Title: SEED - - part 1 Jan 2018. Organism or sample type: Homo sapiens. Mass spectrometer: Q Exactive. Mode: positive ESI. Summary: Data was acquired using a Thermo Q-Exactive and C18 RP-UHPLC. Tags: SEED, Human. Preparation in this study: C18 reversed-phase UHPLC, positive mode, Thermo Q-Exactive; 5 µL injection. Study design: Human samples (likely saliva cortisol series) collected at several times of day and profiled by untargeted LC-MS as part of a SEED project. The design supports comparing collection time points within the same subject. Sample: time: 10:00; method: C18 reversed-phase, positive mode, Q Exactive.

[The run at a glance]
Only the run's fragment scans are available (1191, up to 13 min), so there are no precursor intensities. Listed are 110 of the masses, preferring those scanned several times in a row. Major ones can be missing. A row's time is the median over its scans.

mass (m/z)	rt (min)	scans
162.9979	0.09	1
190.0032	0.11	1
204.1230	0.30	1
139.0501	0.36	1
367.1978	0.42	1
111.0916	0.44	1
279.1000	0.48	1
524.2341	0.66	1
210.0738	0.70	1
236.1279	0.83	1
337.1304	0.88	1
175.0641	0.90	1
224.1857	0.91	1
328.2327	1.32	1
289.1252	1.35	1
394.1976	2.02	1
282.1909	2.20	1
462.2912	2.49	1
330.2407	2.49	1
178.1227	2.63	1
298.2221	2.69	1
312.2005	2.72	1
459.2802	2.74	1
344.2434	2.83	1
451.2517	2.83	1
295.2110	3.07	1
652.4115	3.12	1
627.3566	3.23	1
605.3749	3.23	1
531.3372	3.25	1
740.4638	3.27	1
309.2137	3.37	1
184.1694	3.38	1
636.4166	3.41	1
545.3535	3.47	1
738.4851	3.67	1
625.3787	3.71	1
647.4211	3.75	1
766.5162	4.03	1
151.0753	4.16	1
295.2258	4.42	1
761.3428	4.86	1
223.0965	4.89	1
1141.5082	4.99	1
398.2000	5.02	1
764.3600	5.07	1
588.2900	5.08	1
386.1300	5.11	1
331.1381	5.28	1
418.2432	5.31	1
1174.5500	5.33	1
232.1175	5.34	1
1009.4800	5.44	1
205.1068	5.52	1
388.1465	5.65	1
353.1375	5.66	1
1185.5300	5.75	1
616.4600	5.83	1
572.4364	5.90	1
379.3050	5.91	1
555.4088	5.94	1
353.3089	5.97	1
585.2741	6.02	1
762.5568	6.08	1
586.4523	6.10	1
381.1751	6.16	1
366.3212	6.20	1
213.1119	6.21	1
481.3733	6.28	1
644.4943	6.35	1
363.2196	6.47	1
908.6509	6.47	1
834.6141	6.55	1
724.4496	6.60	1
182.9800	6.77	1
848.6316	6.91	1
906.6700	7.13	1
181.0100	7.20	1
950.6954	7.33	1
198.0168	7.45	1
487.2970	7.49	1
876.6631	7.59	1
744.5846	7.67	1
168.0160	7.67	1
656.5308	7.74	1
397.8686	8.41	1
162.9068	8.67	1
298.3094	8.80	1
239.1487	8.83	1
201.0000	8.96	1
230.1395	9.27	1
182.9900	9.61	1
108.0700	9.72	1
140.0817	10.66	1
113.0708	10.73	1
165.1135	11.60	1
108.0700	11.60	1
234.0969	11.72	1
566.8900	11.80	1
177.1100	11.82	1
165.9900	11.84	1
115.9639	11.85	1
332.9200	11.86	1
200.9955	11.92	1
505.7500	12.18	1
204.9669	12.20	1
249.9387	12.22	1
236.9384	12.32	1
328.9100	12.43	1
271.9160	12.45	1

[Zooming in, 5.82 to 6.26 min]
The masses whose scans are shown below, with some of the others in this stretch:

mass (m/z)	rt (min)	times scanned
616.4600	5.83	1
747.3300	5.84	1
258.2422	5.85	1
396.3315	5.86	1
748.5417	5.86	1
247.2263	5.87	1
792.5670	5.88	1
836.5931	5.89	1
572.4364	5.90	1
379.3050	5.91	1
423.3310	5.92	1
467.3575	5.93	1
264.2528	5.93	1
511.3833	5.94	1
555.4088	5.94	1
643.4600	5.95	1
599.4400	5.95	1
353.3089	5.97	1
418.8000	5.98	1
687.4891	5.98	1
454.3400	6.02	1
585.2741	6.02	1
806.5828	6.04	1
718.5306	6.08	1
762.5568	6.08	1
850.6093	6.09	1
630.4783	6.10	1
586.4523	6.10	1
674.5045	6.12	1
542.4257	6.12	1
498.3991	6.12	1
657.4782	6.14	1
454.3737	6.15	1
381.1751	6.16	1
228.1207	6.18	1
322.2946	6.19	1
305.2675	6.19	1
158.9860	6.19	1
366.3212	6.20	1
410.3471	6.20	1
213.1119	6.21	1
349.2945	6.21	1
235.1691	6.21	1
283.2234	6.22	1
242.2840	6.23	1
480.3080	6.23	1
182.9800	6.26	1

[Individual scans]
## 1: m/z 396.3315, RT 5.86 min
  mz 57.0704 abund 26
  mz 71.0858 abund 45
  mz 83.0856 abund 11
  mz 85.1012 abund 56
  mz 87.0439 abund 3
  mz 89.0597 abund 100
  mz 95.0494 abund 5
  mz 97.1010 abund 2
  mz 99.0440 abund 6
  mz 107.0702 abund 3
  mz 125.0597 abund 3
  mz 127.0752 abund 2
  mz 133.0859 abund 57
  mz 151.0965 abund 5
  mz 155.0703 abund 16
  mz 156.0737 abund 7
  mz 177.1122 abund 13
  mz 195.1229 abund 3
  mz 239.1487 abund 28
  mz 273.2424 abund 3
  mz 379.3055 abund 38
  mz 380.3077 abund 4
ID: [M+NH4]+ of C20H42O6; a weak lead is 2-[2-[2-[2-(2-decoxyethoxy)ethoxy]ethoxy]ethoxy]ethanol, CCCCCCCCCCOCCOCCOCCOCCOCCO or something close to it. Estimated probability 0.52.
Peaks:
- 57.0704: C4H9+
- 71.0858: C5H11+
- 83.0856: C6H11+
- 85.1012: C6H13+
- 89.0597: C4H9O2+
- 95.0494: C6H7O+
- 99.0440: C5H7O2+
- 133.0859: C6H13O3+
- 151.0965: C6H15O4+
- 155.0703: C8H11O3+
- 177.1122: C8H17O4+
- 239.1487: C10H23O6+ (loss of C10H23N)
- 379.3055: C20H43O6+ (loss of NH3)

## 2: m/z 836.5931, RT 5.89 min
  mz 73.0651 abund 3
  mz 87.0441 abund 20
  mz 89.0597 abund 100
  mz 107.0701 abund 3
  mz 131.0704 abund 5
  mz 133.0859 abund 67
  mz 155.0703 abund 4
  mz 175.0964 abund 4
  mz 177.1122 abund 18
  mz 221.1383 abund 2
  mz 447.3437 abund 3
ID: C40H86NO16+; most likely C40H82O16 as [M+NH4]+. No structure assigned. Estimated probability 0.93. Class: Organooxygen compounds.
Peaks:
- 87.0441: C4H7O2+
- 89.0597: C4H9O2+
- 131.0704: C6H11O3+
- 133.0859: C6H13O3+
- 175.0964: C8H15O4+
- 177.1122: C8H17O4+

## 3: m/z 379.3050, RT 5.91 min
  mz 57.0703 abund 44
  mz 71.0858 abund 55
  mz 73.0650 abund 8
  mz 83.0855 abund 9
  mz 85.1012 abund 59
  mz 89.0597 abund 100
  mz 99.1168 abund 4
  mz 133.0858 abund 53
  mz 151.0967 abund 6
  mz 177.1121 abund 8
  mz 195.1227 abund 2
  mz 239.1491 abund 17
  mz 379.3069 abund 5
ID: Appears at about the same time as scan 1, and together they fit one molecule, C20H42O6, as [M+NH4]+ there and [M+H]+ here. That would make the ion C20H43O6+.
Peaks:
- 57.0703: C4H9+
- 71.0858: C5H11+
- 73.0650: C4H9O+
- 83.0855: C6H11+
- 85.1012: C6H13+
- 89.0597: C4H9O2+
- 99.1168: C7H15+
- 133.0858: C6H13O3+
- 151.0967: C6H15O4+
- 177.1121: C8H17O4+
- 239.1491: C10H23O6+ (loss of C10H20)
- 379.3069: precursor

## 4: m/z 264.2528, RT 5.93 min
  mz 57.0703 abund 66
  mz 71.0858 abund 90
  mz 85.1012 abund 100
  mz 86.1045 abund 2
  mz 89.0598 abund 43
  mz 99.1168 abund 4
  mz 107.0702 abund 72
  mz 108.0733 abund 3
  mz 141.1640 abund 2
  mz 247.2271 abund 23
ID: C14H34NO3+; most likely C14H30O3 as [M+NH4]+. No structure assigned. Estimated probability 0.96. Class: Organooxygen compounds.
Peaks:
- 57.0703: C4H9+
- 71.0858: C5H11+
- 85.1012: C6H13+
- 99.1168: C7H15+
- 107.0702: C4H11O3+ (loss of C10H23N)
- 247.2271: C14H31O3+ (loss of NH3)
Ranked candidates for C14H30O3 [M+NH4]+:
- 2-(2-decoxyethoxy)ethanol, CCCCCCCCCCOCCOCCO (0.13)
- 2-[2-(7-methylnonoxy)ethoxy]ethanol, CCC(C)CCCCCCOCCOCCO (0.10)
- 2-[2-(8-methylnonoxy)ethoxy]ethanol, CC(C)CCCCCCCOCCOCCO (0.05)
- 2-[2-(3-methylnonoxy)ethoxy]ethanol, CCCCCCC(C)CCOCCOCCO (0.03)
- CC(C)CCCC(C)CCOCCOCCO (in silico) (0.03)
- something else (0.66)

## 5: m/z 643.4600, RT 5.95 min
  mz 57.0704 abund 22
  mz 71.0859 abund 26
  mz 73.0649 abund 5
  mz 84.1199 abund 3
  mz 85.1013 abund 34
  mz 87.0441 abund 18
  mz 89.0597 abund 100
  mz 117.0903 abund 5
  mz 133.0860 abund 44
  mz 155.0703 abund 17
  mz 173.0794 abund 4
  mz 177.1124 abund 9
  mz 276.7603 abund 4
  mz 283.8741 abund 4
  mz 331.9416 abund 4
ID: Ion formula C32H67O12+; adduct and structure open. Estimated probability 0.98.
Peaks:
- 57.0704: C4H9+
- 71.0859: C5H11+
- 73.0649: C4H9O+
- 85.1013: C6H13+
- 87.0441: C4H7O2+
- 89.0597: C4H9O2+
- 117.0903: C6H13O2+
- 133.0860: C6H13O3+
- 155.0703: C8H11O3+
- 177.1124: C8H17O4+

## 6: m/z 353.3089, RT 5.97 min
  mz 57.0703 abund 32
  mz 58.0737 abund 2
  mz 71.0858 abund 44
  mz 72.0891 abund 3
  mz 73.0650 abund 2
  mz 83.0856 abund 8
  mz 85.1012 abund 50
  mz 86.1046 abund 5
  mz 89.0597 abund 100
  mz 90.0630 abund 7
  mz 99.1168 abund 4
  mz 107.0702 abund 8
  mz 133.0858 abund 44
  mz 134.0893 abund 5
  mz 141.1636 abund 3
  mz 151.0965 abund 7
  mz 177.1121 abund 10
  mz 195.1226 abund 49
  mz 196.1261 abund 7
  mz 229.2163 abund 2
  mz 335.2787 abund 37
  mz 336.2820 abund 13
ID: [M+NH4]+ of C18H38O5; a weak lead is 2-[2-[2-(2-decoxyethoxy)ethoxy]ethoxy]ethanol, CCCCCCCCCCOCCOCCOCCOCCO or something close to it. Estimated probability 0.51. Class: Organooxygen compounds. The selected precursor is its M+1 isotope peak.

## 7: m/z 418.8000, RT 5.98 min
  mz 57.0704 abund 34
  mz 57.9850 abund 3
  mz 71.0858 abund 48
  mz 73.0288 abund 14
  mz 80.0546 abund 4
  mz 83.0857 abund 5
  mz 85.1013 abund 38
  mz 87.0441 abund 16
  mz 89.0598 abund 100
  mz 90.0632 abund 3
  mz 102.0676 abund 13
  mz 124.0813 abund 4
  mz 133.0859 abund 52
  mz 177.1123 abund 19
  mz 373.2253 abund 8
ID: By mass alone: 133.0859 C6H13O3+, 89.0598 C4H9O2+, 87.0441 C4H7O2+, 85.1013 C6H13+, 73.0288 C3H5O2+, 71.0858 C5H11+, 57.0704 C4H9+. Possible markers: 133.0859 (polyethylene glycol unit), 89.0598 (polyethylene glycol unit).

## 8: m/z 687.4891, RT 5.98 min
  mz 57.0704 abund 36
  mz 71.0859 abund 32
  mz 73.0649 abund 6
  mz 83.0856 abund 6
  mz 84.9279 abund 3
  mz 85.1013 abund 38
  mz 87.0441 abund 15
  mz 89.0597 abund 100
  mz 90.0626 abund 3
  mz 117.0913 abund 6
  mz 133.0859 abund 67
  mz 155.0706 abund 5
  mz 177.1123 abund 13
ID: Ion formula C34H71O13+; adduct and structure open. Estimated probability 0.96. Class: Organooxygen compounds.
Peaks:
- 57.0704: C4H9+
- 71.0859: C5H11+
- 73.0649: C4H9O+
- 83.0856: C6H11+
- 85.1013: C6H13+
- 87.0441: C4H7O2+
- 89.0597: C4H9O2+
- 117.0913: C6H13O2+
- 133.0859: C6H13O3+
- 155.0706: C8H11O3+
- 177.1123: C8H17O4+

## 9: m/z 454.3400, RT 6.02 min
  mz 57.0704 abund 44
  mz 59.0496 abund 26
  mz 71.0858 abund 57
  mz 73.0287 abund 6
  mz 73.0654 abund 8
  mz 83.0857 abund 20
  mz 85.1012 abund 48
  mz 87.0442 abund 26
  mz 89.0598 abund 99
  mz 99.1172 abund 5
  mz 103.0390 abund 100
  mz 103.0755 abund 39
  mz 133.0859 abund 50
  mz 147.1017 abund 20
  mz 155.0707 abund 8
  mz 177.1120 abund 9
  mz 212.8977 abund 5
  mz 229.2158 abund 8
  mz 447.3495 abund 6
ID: C22H48NO8+; most likely C22H44O8 as [M+NH4]+. No structure assigned. Estimated probability 0.99.
Peaks:
- 57.0704: C4H9+
- 59.0496: C3H7O+
- 71.0858: C5H11+
- 73.0287: C3H5O2+
- 73.0654: C4H9O+
- 83.0857: C6H11+
- 85.1012: C6H13+
- 87.0442: C4H7O2+
- 89.0598: C4H9O2+
- 99.1172: C7H15+
- 103.0390: C4H7O3+
- 103.0755: C5H11O2+
- 133.0859: C6H13O3+
- 147.1017: C7H15O3+
- 155.0707: C8H11O3+
- 177.1120: C8H17O4+
- 229.2158: C14H29O2+
Ranked candidates for C22H44O8 [M+NH4]+:
- CCCCCCCCCCOCCOCCOCCOCCOCCOCC(=O)O (0.24)
- something else (0.76)

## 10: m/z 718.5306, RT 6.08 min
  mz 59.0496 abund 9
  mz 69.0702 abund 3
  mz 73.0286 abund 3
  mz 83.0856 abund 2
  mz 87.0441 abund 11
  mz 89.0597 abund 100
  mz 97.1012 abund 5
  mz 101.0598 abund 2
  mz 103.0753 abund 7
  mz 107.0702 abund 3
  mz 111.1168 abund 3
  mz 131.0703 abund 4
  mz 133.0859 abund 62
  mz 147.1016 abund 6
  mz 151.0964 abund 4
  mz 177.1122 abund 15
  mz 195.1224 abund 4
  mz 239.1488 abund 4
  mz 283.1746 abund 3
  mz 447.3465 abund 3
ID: C35H76NO13+; most likely C35H72O13 as [M+NH4]+. No structure assigned. Estimated probability 0.75. Class: Organooxygen compounds.
Peaks:
- 59.0496: C3H7O+
- 87.0441: C4H7O2+
- 89.0597: C4H9O2+
- 97.1012: C7H13+
- 103.0753: C5H11O2+
- 133.0859: C6H13O3+
- 147.1016: C7H15O3+
- 177.1122: C8H17O4+
Ranked candidates for C35H72O13 [M+NH4]+:
- CCCCCCCCCCCOCCOCCOCCOCCOCCOCCOCCOCCOCCOCCOCCOCCO (0.49)
- something else (0.51)

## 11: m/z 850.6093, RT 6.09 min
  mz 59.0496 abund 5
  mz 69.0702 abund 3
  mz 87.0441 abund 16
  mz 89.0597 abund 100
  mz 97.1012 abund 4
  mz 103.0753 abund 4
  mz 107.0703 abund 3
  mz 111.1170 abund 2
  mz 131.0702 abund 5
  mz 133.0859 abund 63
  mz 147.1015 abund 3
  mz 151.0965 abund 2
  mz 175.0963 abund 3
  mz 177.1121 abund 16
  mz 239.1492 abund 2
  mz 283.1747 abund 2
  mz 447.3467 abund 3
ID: [M+NH4]+ of C41H84O16; a weak lead is CCCCCCCCCCCOCCOCCOCCOCCOCCOCCOCCOCCOCCOCCOCCOCCOCCOCCOCCO or something close to it. Estimated probability 0.52.
Peaks:
- 59.0496: C3H7O+
- 87.0441: C4H7O2+
- 89.0597: C4H9O2+
- 103.0753: C5H11O2+
- 131.0702: C6H11O3+
- 133.0859: C6H13O3+
- 177.1121: C8H17O4+
Ranked candidates for C41H84O16 [M+NH4]+:
- CCCCCCCCCCCOCCOCCOCCOCCOCCOCCOCCOCCOCCOCCOCCOCCOCCOCCOCCO (0.40)
- something else (0.60)

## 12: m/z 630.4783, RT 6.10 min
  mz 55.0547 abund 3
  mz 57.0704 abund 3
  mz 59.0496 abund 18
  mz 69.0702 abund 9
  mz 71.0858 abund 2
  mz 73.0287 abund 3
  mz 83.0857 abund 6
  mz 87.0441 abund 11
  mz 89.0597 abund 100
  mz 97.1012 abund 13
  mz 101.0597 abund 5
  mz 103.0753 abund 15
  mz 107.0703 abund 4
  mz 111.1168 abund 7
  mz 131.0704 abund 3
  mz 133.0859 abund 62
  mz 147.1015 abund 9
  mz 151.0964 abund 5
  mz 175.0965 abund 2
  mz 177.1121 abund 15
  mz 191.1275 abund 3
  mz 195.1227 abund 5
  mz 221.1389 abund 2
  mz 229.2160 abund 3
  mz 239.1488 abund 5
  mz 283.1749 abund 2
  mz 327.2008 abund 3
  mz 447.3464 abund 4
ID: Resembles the [M+NH4]+ spectrum of Polidocanol (CCCCCCCCCCCCOCCOCCOCCOCCOCCOCCOCCOCCOCCO, m/z 600.4681); the precursor differs by +CH2O. So [M+NH4]+ of C31H64O11. The link is tentative.
Peaks:
- 57.0704: C4H9+
- 69.0702: C5H9+
- 71.0858: C5H11+
- 83.0857: C6H11+
- 87.0441: C4H7O2+
- 89.0597: C4H9O2+
- 97.1012: C7H13+
- 103.0753: C5H11O2+
- 107.0703: C4H11O3+
- 111.1168: C8H15+
- 131.0704: C6H11O3+
- 133.0859: C6H13O3+
- 147.1015: C7H15O3+
- 175.0965: C8H15O4+
- 177.1121: C8H17O4+
- 191.1275: C9H19O4+
- 195.1227: C8H19O5+
- 221.1389: C10H21O5+
- 239.1488: C10H23O6+
- 283.1749: C12H27O7+
- 327.2008: C14H31O8+

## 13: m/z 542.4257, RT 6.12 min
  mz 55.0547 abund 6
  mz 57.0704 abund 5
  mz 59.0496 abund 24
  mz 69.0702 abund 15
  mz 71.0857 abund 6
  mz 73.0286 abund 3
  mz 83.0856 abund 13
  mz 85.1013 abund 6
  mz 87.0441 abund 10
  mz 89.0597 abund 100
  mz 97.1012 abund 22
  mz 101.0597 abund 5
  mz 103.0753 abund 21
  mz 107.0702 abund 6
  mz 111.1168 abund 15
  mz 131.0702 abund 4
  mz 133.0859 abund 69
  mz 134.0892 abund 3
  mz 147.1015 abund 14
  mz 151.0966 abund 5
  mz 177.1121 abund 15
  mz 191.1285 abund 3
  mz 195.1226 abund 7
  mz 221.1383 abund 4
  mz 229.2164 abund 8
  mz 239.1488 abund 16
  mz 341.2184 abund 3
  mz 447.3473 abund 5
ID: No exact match. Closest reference: Polidocanol, CCCCCCCCCCCCOCCOCCOCCOCCOCCOCCOCCOCCOCCO ([M+NH4]+ 600.4681), shifted by -58.0419 (-C3H6O). Likely C27H56O9, observed as [M+NH4]+. The scaffold is a hypothesis.
Peaks:
- 57.0704: C4H9+
- 59.0496: C3H7O+
- 69.0702: C5H9+
- 71.0857: C5H11+
- 73.0286: C3H5O2+
- 83.0856: C6H11+
- 85.1013: C6H13+
- 87.0441: C4H7O2+
- 89.0597: C4H9O2+
- 97.1012: C7H13+
- 103.0753: C5H11O2+
- 107.0702: C4H11O3+
- 111.1168: C8H15+
- 131.0702: C6H11O3+
- 133.0859: C6H13O3+
- 177.1121: C8H17O4+
- 195.1226: C8H19O5+
- 221.1383: C10H21O5+
- 239.1488: C10H23O6+

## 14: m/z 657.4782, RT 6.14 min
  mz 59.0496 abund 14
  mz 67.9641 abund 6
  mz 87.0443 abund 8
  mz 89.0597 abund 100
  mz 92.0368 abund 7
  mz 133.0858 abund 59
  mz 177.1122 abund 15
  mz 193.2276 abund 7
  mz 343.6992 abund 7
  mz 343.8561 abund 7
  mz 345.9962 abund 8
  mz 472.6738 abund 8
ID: [M+H]+ of C33H68O12; a weak lead is CCCCCCCCCCCOCCOCCOCCOCCOCCOCCOCCOCCOCCOCCOCCO or something close to it. Estimated probability 0.59. Class: Organooxygen compounds.
Peaks:
- 59.0496: C3H7O+
- 87.0443: C4H7O2+
- 89.0597: C4H9O2+
- 133.0858: C6H13O3+
- 177.1122: C8H17O4+

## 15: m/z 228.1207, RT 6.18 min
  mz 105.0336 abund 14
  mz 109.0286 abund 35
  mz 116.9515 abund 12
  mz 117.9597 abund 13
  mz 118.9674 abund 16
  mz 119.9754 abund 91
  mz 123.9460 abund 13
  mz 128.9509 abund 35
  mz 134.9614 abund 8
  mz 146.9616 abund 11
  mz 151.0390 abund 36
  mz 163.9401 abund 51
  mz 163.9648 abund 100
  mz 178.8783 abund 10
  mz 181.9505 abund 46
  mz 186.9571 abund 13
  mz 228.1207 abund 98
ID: Ion formula C9H19NNaO4+; adduct and structure open. Another ion of the same compound would help confirm this. Much of the strong signal is not assigned to this ion.

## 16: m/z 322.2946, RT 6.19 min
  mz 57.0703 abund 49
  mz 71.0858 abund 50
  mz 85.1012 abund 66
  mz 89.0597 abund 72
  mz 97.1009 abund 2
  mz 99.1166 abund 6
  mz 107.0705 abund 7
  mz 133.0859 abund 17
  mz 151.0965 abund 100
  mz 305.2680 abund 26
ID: Likely 2-[2-(2-undecoxyethoxy)ethoxy]ethanol, CCCCCCCCCCCOCCOCCOCCO or a close isomer (C17H36O4, [M+NH4]+). Estimated probability 0.72.
Peaks:
- 57.0703: C4H9+
- 71.0858: C5H11+
- 85.1012: C6H13+
- 99.1166: C7H15+
- 107.0705: C4H11O3+
- 151.0965: C6H15O4+ (loss of C11H25N)
- 305.2680: C17H37O4+ (loss of NH3)

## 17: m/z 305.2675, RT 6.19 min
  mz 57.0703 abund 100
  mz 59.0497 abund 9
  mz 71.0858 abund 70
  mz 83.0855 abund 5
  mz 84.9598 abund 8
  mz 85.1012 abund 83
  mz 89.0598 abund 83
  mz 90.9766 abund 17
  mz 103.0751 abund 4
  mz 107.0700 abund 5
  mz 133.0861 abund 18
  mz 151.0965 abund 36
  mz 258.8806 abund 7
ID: Elutes with scan 16, and the two masses fit one molecule, C17H36O4, as [M+NH4]+ there and [M+H]+ here. So this ion is probably C17H37O4+.
Peaks:
- 57.0703: C4H9+
- 59.0497: C3H7O+
- 71.0858: C5H11+
- 83.0855: C6H11+
- 85.1012: C6H13+
- 103.0751: C5H11O2+
- 107.0700: C4H11O3+ (loss of C13H26O)
- 151.0965: C6H15O4+ (loss of C11H22)

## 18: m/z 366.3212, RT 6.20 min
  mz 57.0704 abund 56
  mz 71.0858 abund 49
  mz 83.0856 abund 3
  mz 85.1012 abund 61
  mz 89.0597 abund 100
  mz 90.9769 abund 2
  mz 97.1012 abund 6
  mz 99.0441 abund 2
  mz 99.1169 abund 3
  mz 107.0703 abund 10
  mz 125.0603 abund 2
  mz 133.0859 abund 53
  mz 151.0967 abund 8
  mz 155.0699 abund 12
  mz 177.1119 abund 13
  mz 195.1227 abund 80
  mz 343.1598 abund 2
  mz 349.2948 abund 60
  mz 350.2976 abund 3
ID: C19H44NO5+; most likely C19H40O5 as [M+NH4]+. No structure assigned. Estimated probability 0.99.
Peaks:
- 57.0704: C4H9+
- 71.0858: C5H11+
- 85.1012: C6H13+
- 97.1012: C7H13+
- 107.0703: C4H11O3+
- 151.0967: C6H15O4+
- 195.1227: C8H19O5+ (loss of C11H25N)
- 349.2948: C19H41O5+ (loss of NH3)
Ranked candidates for C19H40O5 [M+NH4]+:
- 2-[2-[2-(2-undecoxyethoxy)ethoxy]ethoxy]ethanol, CCCCCCCCCCCOCCOCCOCCOCCO (0.50)
- 2-[2-[2-[2-(9-methyldecoxy)ethoxy]ethoxy]ethoxy]ethanol, CC(C)CCCCCCCCOCCOCCOCCOCCO (0.04)
- something else (0.46)

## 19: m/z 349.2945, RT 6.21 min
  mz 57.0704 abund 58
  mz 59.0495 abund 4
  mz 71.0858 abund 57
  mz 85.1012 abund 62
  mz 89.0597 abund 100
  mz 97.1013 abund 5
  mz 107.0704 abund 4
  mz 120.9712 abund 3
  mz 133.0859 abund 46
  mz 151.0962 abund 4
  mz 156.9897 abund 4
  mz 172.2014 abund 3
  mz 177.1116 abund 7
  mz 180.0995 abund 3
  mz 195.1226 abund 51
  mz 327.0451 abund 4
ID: Elutes with scan 18, and the two masses fit one molecule, C19H40O5, as [M+NH4]+ there and [M+H]+ here. That would make the ion C19H41O5+.
Peaks:
- 57.0704: C4H9+
- 59.0495: C3H7O+
- 71.0858: C5H11+
- 85.1012: C6H13+
- 97.1013: C7H13+
- 107.0704: C4H11O3+
- 151.0962: C6H15O4+ (loss of C13H26O)
- 195.1226: C8H19O5+ (loss of C11H22)

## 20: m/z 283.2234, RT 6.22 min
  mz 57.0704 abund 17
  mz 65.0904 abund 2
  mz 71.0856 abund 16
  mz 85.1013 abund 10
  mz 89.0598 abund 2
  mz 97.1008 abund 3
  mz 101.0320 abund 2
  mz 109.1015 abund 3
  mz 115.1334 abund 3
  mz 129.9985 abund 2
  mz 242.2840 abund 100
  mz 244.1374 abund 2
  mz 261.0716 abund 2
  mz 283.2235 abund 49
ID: By mass alone: 85.1013 C6H13+, 71.0856 C5H11+, 57.0704 C4H9+.

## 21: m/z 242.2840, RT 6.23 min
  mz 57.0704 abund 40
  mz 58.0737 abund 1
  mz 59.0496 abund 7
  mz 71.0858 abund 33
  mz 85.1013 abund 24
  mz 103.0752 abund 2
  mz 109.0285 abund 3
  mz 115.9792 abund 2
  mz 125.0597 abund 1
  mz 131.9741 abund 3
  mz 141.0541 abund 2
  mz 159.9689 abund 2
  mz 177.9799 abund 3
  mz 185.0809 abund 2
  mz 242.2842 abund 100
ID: Ion formula C16H36N+; adduct and structure open. Estimated probability 1.00. Class: Organonitrogen compounds.
Peaks:
- 57.0704: C4H9+ (loss of C12H27N)
- 71.0858: C5H11+ (loss of C11H25N)
- 85.1013: C6H13+ (loss of C10H23N)
- 242.2842: precursor

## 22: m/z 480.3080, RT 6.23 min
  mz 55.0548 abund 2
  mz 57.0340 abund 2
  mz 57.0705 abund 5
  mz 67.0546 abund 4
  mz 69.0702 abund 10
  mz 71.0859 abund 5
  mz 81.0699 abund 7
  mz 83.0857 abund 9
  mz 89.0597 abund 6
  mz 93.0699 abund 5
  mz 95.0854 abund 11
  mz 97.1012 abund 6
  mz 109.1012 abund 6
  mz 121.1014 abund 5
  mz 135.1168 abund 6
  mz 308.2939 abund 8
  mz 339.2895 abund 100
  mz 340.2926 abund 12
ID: [M+H]+ of LPE 18:1, C23H46NO7P (rule-based lipid annotation).
Peaks:
- 57.0705: C4H9+
- 67.0546: C5H7+
- 69.0702: C5H9+
- 71.0859: C5H11+
- 81.0699: C6H9+
- 83.0857: C6H11+
- 89.0597: C4H9O2+
- 93.0699: C7H9+
- 95.0854: C7H11+
- 97.1012: C7H13+
- 109.1012: C8H13+
- 121.1014: C9H13+
- 135.1168: C10H15+
- 308.2939: C20H38NO+ (loss of C3H9O6P)
- 339.2895: C21H39O3+ (loss of C2H8NO4P)

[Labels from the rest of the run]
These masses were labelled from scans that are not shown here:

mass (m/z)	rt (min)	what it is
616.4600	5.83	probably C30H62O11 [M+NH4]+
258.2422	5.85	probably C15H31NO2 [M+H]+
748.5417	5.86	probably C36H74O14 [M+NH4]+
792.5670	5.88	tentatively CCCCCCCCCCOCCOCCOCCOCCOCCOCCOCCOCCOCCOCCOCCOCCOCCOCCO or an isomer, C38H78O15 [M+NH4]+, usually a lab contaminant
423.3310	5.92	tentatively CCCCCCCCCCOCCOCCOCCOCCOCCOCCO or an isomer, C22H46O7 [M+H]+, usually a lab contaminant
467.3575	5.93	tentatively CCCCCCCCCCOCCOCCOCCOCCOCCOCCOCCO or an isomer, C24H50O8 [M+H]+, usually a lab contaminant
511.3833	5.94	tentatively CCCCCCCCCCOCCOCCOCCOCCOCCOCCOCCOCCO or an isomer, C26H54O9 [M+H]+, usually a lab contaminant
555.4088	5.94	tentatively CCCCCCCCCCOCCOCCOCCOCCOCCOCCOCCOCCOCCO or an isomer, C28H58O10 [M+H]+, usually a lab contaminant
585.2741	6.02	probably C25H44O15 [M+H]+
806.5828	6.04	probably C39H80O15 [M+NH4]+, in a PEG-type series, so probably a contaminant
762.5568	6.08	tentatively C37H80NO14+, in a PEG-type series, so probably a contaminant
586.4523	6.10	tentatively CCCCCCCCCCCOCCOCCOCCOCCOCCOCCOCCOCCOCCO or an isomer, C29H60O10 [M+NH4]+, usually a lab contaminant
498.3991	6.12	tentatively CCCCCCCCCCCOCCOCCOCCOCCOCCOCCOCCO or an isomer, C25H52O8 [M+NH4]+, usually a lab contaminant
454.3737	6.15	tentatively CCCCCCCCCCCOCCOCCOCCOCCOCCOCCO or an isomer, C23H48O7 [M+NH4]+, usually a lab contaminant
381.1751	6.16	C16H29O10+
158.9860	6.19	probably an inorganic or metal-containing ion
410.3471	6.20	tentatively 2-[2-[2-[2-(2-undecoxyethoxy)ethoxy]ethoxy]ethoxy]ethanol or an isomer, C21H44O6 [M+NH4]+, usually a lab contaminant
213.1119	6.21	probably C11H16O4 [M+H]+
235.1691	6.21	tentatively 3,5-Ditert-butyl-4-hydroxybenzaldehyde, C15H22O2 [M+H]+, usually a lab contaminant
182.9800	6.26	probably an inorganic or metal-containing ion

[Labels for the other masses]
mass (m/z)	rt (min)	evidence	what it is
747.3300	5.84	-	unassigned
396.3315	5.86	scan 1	tentatively 2-[2-[2-[2-(2-decoxyethoxy)ethoxy]ethoxy]ethoxy]ethanol or an isomer, C20H42O6 [M+NH4]+, usually a lab contaminant
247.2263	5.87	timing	probably [M+H]+ of the molecule that gives 264.2528 (C14H30O3)
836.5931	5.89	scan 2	probably C40H82O16 [M+NH4]+
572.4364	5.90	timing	probably [M+NH4]+ of the molecule that gives 555.4088 (tentatively CCCCCCCCCCOCCOCCOCCOCCOCCOCCOCCOCCOCCO or an isomer), usually a lab contaminant
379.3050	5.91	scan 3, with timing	probably [M+H]+ of the molecule that gives 396.3315 (C20H42O6), usually a lab contaminant
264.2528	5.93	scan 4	probably C14H30O3 [M+NH4]+
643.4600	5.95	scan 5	C32H67O12+
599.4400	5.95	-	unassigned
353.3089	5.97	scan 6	perhaps an isotope peak of C18H42NO5+
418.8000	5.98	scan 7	unassigned
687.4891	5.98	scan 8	C34H71O13+
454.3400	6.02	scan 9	probably C22H44O8 [M+NH4]+
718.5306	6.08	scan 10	probably C35H72O13 [M+NH4]+, in a PEG-type series, so probably a contaminant
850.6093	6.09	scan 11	tentatively CCCCCCCCCCCOCCOCCOCCOCCOCCOCCOCCOCCOCCOCCOCCOCCOCCOCCOCCO or an isomer, C41H84O16 [M+NH4]+, usually a lab contaminant
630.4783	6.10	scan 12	probably C31H64O11 [M+NH4]+, in a PEG-type series, so probably a contaminant
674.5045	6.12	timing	probably [M+NH4]+ of the molecule that gives 657.4782 (C33H68O12), usually a lab contaminant
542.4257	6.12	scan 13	probably C27H56O9 [M+NH4]+, in a PEG-type series, so probably a contaminant
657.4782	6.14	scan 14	tentatively CCCCCCCCCCCOCCOCCOCCOCCOCCOCCOCCOCCOCCOCCOCCO or an isomer, C33H68O12 [M+H]+, usually a lab contaminant
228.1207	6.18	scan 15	probably C9H19NNaO4+ (the spectrum may be mixed)
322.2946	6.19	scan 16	likely 2-[2-(2-undecoxyethoxy)ethoxy]ethanol or an isomer, C17H36O4 [M+NH4]+, usually a lab contaminant
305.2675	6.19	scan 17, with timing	probably [M+H]+ of the molecule that gives 322.2946 (likely 2-[2-(2-undecoxyethoxy)ethoxy]ethanol or an isomer), usually a lab contaminant
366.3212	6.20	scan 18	probably C19H40O5 [M+NH4]+, in a PEG-type series, so probably a contaminant
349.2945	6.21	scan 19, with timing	probably [M+H]+ of the molecule that gives 366.3212 (C19H40O5), in a PEG-type series, so probably a contaminant
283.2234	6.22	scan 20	unassigned
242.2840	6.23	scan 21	C16H36N+
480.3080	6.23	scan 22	LPE 18:1, C23H46NO7P [M+H]+

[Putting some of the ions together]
- At 5.86 min, 2 masses probably come from one molecule, tentatively 2-[2-[2-[2-(2-decoxyethoxy)ethoxy]ethoxy]ethoxy]ethanol or an isomer (C20H42O6), usually a lab contaminant: 396.3315 [M+NH4]+ and 379.3050 [M+H]+.
- At 5.93 min, 2 masses probably come from one molecule, C14H30O3: 264.2528 [M+NH4]+ and 247.2263 [M+H]+.
- At 5.94 min, 2 masses probably come from one molecule, tentatively CCCCCCCCCCOCCOCCOCCOCCOCCOCCOCCOCCOCCO or an isomer (C28H58O10), usually a lab contaminant: 555.4088 [M+H]+ and 572.4364 [M+NH4]+.
- At 6.14 min, 2 masses probably come from one molecule, tentatively CCCCCCCCCCCOCCOCCOCCOCCOCCOCCOCCOCCOCCOCCOCCO or an isomer (C33H68O12), usually a lab contaminant: 657.4782 [M+H]+ and 674.5045 [M+NH4]+.
- At 6.19 min, 2 masses probably come from one molecule, likely 2-[2-(2-undecoxyethoxy)ethoxy]ethanol or an isomer (C17H36O4), usually a lab contaminant: 322.2946 [M+NH4]+ and 305.2675 [M+H]+.
- At 6.20 min, 2 masses probably come from one molecule, C19H40O5, in a PEG-type series, so probably a contaminant: 366.3212 [M+NH4]+ and 349.2945 [M+H]+.